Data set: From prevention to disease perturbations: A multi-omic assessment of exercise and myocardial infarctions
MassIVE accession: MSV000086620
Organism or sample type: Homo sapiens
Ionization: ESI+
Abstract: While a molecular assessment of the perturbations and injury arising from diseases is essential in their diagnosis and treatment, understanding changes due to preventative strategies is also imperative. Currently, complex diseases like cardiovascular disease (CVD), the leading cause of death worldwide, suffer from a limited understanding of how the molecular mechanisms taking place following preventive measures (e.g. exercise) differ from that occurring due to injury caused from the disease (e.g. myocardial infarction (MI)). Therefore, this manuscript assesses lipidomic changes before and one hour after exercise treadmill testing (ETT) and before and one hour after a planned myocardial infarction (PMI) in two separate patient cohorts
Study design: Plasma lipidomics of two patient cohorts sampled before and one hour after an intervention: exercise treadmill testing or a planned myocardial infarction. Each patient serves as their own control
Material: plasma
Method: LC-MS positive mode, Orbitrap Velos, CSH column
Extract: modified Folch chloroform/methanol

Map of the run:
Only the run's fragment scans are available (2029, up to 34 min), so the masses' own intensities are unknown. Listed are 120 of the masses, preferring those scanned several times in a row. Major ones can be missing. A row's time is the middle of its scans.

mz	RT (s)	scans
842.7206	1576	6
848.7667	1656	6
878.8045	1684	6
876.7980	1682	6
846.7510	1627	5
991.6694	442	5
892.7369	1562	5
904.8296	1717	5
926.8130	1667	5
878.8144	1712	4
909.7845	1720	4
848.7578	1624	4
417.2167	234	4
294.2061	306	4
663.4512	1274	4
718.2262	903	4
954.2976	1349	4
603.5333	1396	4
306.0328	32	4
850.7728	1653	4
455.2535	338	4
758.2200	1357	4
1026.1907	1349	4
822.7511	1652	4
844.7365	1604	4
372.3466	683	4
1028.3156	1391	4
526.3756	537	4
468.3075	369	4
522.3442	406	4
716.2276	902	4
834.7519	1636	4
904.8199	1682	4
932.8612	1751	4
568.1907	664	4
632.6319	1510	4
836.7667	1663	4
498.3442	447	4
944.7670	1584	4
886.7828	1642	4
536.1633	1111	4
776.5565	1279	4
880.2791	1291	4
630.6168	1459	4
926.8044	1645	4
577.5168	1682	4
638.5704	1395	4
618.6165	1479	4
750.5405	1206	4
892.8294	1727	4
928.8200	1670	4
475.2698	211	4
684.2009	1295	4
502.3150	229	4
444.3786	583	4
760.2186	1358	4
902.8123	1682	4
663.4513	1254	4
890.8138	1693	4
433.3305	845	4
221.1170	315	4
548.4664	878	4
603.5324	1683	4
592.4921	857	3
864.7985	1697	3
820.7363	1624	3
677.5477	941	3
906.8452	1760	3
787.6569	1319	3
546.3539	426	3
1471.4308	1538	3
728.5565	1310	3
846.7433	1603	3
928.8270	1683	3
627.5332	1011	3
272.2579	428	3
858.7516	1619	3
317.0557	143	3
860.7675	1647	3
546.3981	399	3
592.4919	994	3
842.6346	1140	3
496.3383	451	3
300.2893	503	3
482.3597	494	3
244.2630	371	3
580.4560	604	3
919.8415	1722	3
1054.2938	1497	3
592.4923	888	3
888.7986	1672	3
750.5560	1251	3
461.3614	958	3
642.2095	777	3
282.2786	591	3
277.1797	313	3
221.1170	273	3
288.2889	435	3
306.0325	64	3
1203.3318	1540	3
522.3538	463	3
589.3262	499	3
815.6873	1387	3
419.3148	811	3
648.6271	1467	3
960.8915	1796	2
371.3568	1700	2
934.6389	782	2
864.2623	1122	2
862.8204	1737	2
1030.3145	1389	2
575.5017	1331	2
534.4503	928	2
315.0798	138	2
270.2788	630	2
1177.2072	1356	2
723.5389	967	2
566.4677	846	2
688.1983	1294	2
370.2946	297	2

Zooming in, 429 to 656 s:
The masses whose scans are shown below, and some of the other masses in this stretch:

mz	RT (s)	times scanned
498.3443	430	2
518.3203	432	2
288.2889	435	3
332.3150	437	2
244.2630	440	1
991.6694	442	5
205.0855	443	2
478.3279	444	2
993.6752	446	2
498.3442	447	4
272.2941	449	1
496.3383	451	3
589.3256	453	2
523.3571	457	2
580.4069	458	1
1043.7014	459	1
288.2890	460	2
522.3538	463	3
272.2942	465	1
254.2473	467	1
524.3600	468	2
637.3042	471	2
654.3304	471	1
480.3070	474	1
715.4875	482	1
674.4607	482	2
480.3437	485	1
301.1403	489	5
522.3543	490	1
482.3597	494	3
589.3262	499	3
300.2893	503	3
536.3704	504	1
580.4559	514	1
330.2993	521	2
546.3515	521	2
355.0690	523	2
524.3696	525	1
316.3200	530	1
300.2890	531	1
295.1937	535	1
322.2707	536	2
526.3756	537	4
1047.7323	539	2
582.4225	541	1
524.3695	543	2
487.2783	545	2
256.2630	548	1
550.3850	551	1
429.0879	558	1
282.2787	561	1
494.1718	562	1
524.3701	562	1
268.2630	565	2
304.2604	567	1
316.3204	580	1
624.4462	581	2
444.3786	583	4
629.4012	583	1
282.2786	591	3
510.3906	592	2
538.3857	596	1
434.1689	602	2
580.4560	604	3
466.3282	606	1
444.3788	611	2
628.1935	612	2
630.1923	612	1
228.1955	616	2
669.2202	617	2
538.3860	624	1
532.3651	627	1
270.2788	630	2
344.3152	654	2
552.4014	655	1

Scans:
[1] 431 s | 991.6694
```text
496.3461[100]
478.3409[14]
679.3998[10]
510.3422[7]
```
Tentative composition C48H101N2O14P2+. This scan alone may not settle the call.

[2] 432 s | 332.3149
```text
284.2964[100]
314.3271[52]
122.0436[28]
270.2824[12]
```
Tentative composition C19H42NO3+. This scan alone may not settle the call.

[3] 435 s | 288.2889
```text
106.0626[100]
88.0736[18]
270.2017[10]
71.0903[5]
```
Composition C17H38NO2+; not identified further. Some main peaks are unassigned, so the spectrum may be mixed.

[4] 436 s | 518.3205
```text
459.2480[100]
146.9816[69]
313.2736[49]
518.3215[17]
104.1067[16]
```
A weak lead: LPC 16:0, C24H50NO7P, [M+Na]+.
Peaks:
- 104.1067 C5H14NO+
- 146.9816 C2H5NaO4P+
- 313.2736 C19H37O3+
- 459.2480 C21H41NaO7P+
- 518.3215 C24H50NNaO7P+ (precursor)

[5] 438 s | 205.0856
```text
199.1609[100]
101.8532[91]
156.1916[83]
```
Tentative composition C12H13O3+. This scan alone may not settle the call.

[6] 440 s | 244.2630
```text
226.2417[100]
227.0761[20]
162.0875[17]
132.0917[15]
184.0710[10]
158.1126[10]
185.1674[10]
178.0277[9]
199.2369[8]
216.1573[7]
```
Tentative composition C15H34NO+. This scan alone may not settle the call. Some main peaks are unassigned, so the spectrum may be mixed.

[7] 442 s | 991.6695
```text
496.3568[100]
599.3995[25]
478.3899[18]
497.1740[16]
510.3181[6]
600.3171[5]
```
Composition C48H101N2O14P2+; not identified further. This scan alone may not settle the call.
Peaks:
- 478.3899 C29H52NO4+
- 496.3568 C35H46NO+
- 510.3181 C24H49NO8P+

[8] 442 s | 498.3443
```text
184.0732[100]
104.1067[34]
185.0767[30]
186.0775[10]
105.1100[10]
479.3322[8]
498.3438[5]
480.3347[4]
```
Tentative composition C24H51NO7P+. The selected precursor is its M+2 isotope peak.

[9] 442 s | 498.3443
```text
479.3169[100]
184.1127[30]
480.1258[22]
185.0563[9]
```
Tentative composition C24H51NO7P+. The selected precursor is its M+2 isotope peak.

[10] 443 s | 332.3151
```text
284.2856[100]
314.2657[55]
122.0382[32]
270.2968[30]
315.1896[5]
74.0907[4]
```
Tentative composition C19H42NO3+. This scan alone may not settle the call. Some main peaks are unassigned, so the spectrum may be mixed.

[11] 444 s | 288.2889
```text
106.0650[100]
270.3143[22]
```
Composition C17H38NO2+; not identified further.

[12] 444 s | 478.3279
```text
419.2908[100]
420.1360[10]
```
Composition C24H49NO6P+; not identified further. This scan alone may not settle the call.
Peaks:
- 419.2908 C22H44O5P+

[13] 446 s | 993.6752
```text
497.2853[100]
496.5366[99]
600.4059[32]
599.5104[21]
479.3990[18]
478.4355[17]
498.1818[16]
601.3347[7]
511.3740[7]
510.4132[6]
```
Tentative composition C48H101N2O14P2+. The selected precursor is its M+2 isotope peak.

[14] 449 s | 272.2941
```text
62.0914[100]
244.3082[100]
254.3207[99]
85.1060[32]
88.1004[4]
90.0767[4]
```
Tentative composition C17H38NO+. This scan alone may not settle the call. Some main peaks are unassigned, so the spectrum may be mixed.

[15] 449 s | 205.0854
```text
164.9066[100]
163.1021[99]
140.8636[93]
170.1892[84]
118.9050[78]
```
Tentative composition C12H13O3+.

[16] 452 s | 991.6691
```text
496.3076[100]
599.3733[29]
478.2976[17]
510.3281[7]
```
Composition C48H101N2O14P2+; not identified further. This scan alone may not settle the call.

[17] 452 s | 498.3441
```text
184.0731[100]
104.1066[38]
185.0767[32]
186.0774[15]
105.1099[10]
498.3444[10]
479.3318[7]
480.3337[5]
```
Tentative composition C24H51NO7P+. The selected precursor is its M+2 isotope peak.

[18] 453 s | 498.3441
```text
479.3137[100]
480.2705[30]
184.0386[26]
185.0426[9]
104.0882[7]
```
Tentative composition C24H51NO7P+. The selected precursor is its M+2 isotope peak.

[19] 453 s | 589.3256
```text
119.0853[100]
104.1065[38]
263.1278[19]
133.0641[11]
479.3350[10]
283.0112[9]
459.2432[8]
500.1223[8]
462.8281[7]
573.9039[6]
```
Small ions: 119.0853 C9H11+, 104.1065 C5H14NO+. Possible markers: 104.1065 (choline).

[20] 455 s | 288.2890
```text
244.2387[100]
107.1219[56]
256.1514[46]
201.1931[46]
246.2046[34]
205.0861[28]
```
Composition C17H38NO2+; not identified further.

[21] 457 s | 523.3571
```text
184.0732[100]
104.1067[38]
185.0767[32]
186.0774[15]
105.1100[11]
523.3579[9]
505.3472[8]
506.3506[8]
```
Composition C26H53NO7P+; not identified further. Likely class: Glycerophospholipids. The selected precursor is its M+1 isotope peak.

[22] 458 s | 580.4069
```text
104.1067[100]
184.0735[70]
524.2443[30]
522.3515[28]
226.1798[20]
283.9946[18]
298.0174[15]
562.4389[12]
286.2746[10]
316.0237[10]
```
Tentative composition C28H59N3O7P+. This scan alone may not settle the call.
Peaks:
- 104.1067 C5H14NO+
- 184.0735 C5H15NO4P+
- 226.1798 C13H24NO2+
- 286.2746 C17H36NO2+

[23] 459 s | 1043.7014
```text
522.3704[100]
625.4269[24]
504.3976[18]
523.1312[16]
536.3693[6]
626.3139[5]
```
Tentative composition C52H105N2O14P2+. This scan alone may not settle the call. Some main peaks are unassigned, so the spectrum may be mixed.

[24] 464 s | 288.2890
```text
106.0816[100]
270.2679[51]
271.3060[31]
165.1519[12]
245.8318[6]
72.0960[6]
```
Tentative composition C17H38NO2+.

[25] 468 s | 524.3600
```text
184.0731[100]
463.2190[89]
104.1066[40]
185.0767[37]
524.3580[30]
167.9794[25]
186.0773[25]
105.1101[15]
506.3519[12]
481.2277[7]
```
Tentative composition C26H53NO7P+. The selected precursor is its M+2 isotope peak.

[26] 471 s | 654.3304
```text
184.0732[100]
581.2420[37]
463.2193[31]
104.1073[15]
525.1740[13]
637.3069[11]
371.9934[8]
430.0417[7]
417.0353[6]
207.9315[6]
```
Tentative composition C33H54NO8P2+. This spectrum alone may not be enough to confirm it.
Peaks:
- 184.0732 C5H15NO4P+
- 581.2420 C29H43O8P2+

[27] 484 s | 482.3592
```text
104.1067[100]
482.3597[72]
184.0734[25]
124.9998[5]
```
Likely the lipid LPC O-16:0 (C24H52NO6P, [M+H]+).
Peaks:
- 104.1067 C5H14NO+
- 124.9998 C2H6O4P+
- 184.0734 C5H15NO4P+
- 482.3597 C24H53NO6P+ (precursor)

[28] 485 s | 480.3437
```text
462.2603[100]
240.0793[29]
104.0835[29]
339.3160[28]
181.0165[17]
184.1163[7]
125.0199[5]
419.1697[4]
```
Tentative composition C24H51NO6P+. This scan alone may not settle the call.

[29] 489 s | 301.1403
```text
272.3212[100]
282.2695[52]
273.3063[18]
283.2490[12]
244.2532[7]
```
Tentative composition C16H22NaO4+. Another ion of the same compound would help confirm this. Some main peaks are unassigned, so the spectrum may be mixed.

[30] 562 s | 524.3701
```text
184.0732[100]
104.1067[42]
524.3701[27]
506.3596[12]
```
Lipid: LPC 18:0 (C26H54NO7P, [M+H]+).
Peaks:
- 104.1067 C5H14NO+
- 184.0732 C5H15NO4P+
- 506.3596 C26H53NO6P+
- 524.3701 C26H55NO7P+ (precursor)

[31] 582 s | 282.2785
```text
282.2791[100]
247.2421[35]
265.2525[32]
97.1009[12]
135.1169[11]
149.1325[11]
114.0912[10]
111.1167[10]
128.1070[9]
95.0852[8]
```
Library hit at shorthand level: FA 18:1 amide | C18H35NO | [M+H]+. Belongs to fatty acid amide.
Peaks:
- 95.0852 C7H11+
- 97.1009 C7H13+
- 111.1167 C8H15+
- 114.0912 C6H12NO+
- 128.1070 C7H14NO+
- 135.1169 C10H15+
- 149.1325 C11H17+
- 247.2421 C18H31+
- 265.2525 C18H33O+
- 282.2791 C18H36NO+ (precursor)

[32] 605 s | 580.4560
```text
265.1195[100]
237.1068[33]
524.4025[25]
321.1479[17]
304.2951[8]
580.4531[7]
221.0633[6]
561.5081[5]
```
Tentative composition C34H62NO6+. This scan alone may not settle the call. Some main peaks are unassigned, so the spectrum may be mixed.

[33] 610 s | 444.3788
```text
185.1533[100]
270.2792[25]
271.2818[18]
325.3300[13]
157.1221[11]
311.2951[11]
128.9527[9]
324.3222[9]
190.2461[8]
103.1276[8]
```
Small ions: 157.1221 C9H17O2+. Formula candidates: C24H50N3O4+ 0.22.

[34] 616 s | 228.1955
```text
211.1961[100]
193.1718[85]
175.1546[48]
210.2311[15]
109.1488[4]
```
Tentative composition C13H26NO2+. This scan alone may not settle the call. Some main peaks are unassigned, so the spectrum may be mixed.

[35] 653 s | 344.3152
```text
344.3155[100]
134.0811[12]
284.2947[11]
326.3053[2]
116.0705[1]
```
Composition C20H42NO3+; not identified further.
Peaks:
- 116.0705 C5H10NO2+
- 134.0811 C5H12NO3+
- 284.2947 C18H38NO+
- 326.3053 C20H40NO2+
- 344.3155 C20H42NO3+ (precursor)

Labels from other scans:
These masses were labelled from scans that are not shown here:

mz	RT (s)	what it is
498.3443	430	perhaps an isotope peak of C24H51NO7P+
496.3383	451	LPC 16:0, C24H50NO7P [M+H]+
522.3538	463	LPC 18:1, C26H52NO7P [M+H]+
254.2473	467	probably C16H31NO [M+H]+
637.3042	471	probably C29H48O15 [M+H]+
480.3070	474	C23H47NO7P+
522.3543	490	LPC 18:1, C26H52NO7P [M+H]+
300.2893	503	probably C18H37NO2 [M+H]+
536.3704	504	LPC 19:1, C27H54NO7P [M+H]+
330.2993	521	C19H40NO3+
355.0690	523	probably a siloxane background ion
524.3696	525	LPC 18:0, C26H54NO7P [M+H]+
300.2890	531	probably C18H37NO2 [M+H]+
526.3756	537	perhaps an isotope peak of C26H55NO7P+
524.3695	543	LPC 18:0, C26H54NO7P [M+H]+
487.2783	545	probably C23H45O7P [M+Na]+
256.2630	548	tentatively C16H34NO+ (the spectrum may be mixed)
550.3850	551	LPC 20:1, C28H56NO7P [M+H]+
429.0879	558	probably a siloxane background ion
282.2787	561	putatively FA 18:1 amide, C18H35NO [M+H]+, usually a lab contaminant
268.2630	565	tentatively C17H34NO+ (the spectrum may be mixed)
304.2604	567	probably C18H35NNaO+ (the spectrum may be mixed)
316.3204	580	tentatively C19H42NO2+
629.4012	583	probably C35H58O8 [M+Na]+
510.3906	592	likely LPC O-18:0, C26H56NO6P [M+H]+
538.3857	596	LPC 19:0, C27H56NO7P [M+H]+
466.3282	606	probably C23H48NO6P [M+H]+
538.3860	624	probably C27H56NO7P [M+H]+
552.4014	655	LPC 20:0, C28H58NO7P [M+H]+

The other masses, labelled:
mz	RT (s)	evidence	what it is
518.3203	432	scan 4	tentatively LPC 16:0, C24H50NO7P [M+Na]+
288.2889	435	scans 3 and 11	probably C17H38NO2+ (the spectrum may be mixed)
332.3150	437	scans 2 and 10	tentatively C19H42NO3+
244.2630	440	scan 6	tentatively C15H34NO+ (the spectrum may be mixed)
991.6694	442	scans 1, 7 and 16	tentatively C48H101N2O14P2+
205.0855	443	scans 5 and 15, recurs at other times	tentatively C12H13O3+ (perhaps background, or a peak's tail)
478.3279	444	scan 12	probably C24H49NO6P+
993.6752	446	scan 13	perhaps an isotope peak of C48H101N2O14P2+
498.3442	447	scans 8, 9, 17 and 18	perhaps an isotope peak of C24H51NO7P+
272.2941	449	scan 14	tentatively C17H38NO+ (the spectrum may be mixed)
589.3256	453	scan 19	unknown
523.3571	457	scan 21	perhaps an isotope peak of C26H53NO7P+
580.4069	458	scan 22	tentatively C28H59N3O7P+
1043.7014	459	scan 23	tentatively C52H105N2O14P2+ (the spectrum may be mixed)
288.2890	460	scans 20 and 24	probably C17H38NO2+
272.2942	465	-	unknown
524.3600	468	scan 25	perhaps an isotope peak of C26H53NO7P+
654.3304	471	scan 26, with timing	tentatively C33H54NO8P2+, though it may just be [M+NH4]+ of the molecule that gives 637.3042 (C29H48O15)
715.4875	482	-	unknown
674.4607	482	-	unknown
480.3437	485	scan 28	tentatively C24H51NO6P+
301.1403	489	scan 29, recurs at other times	tentatively C16H22NaO4+ (the spectrum may be mixed) (perhaps background, or a peak's tail)
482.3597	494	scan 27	likely LPC O-16:0, C24H52NO6P [M+H]+
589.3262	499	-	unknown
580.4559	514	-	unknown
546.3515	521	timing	probably [M+Na]+ of the molecule that gives 524.3696 (LPC 18:0)
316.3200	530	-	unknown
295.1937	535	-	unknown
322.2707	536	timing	probably [M+Na]+ of the molecule that gives 300.2890 (C18H37NO2)
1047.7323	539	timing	probably [2M+H]+ of the molecule that gives 524.3695 (LPC 18:0)
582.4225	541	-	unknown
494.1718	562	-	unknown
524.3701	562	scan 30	LPC 18:0, C26H54NO7P [M+H]+
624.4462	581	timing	probably [M+NH4]+ of the molecule that gives 629.4012 (C35H58O8)
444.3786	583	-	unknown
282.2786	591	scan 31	putatively FA 18:1 amide, C18H35NO [M+H]+, usually a lab contaminant
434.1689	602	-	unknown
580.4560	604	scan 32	tentatively C34H62NO6+ (the spectrum may be mixed)
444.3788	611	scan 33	unknown
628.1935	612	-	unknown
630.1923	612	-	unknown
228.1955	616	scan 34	tentatively C13H26NO2+ (the spectrum may be mixed)
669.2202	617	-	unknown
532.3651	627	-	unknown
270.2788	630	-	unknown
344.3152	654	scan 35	C20H42NO3+

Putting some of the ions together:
- At 525 s, 2 masses probably come from one molecule, LPC 18:0 (C26H54NO7P): 524.3696 [M+H]+ and 546.3515 [M+Na]+.
- At 531 s, 2 masses probably come from one molecule, C18H37NO2: 300.2890 [M+H]+ and 322.2707 [M+Na]+.
- At 543 s, 2 masses probably come from one molecule, LPC 18:0 (C26H54NO7P): 524.3695 [M+H]+ and 1047.7323 [2M+H]+.
- At 583 s, 2 masses probably come from one molecule, C35H58O8: 629.4012 [M+Na]+ and 624.4462 [M+NH4]+.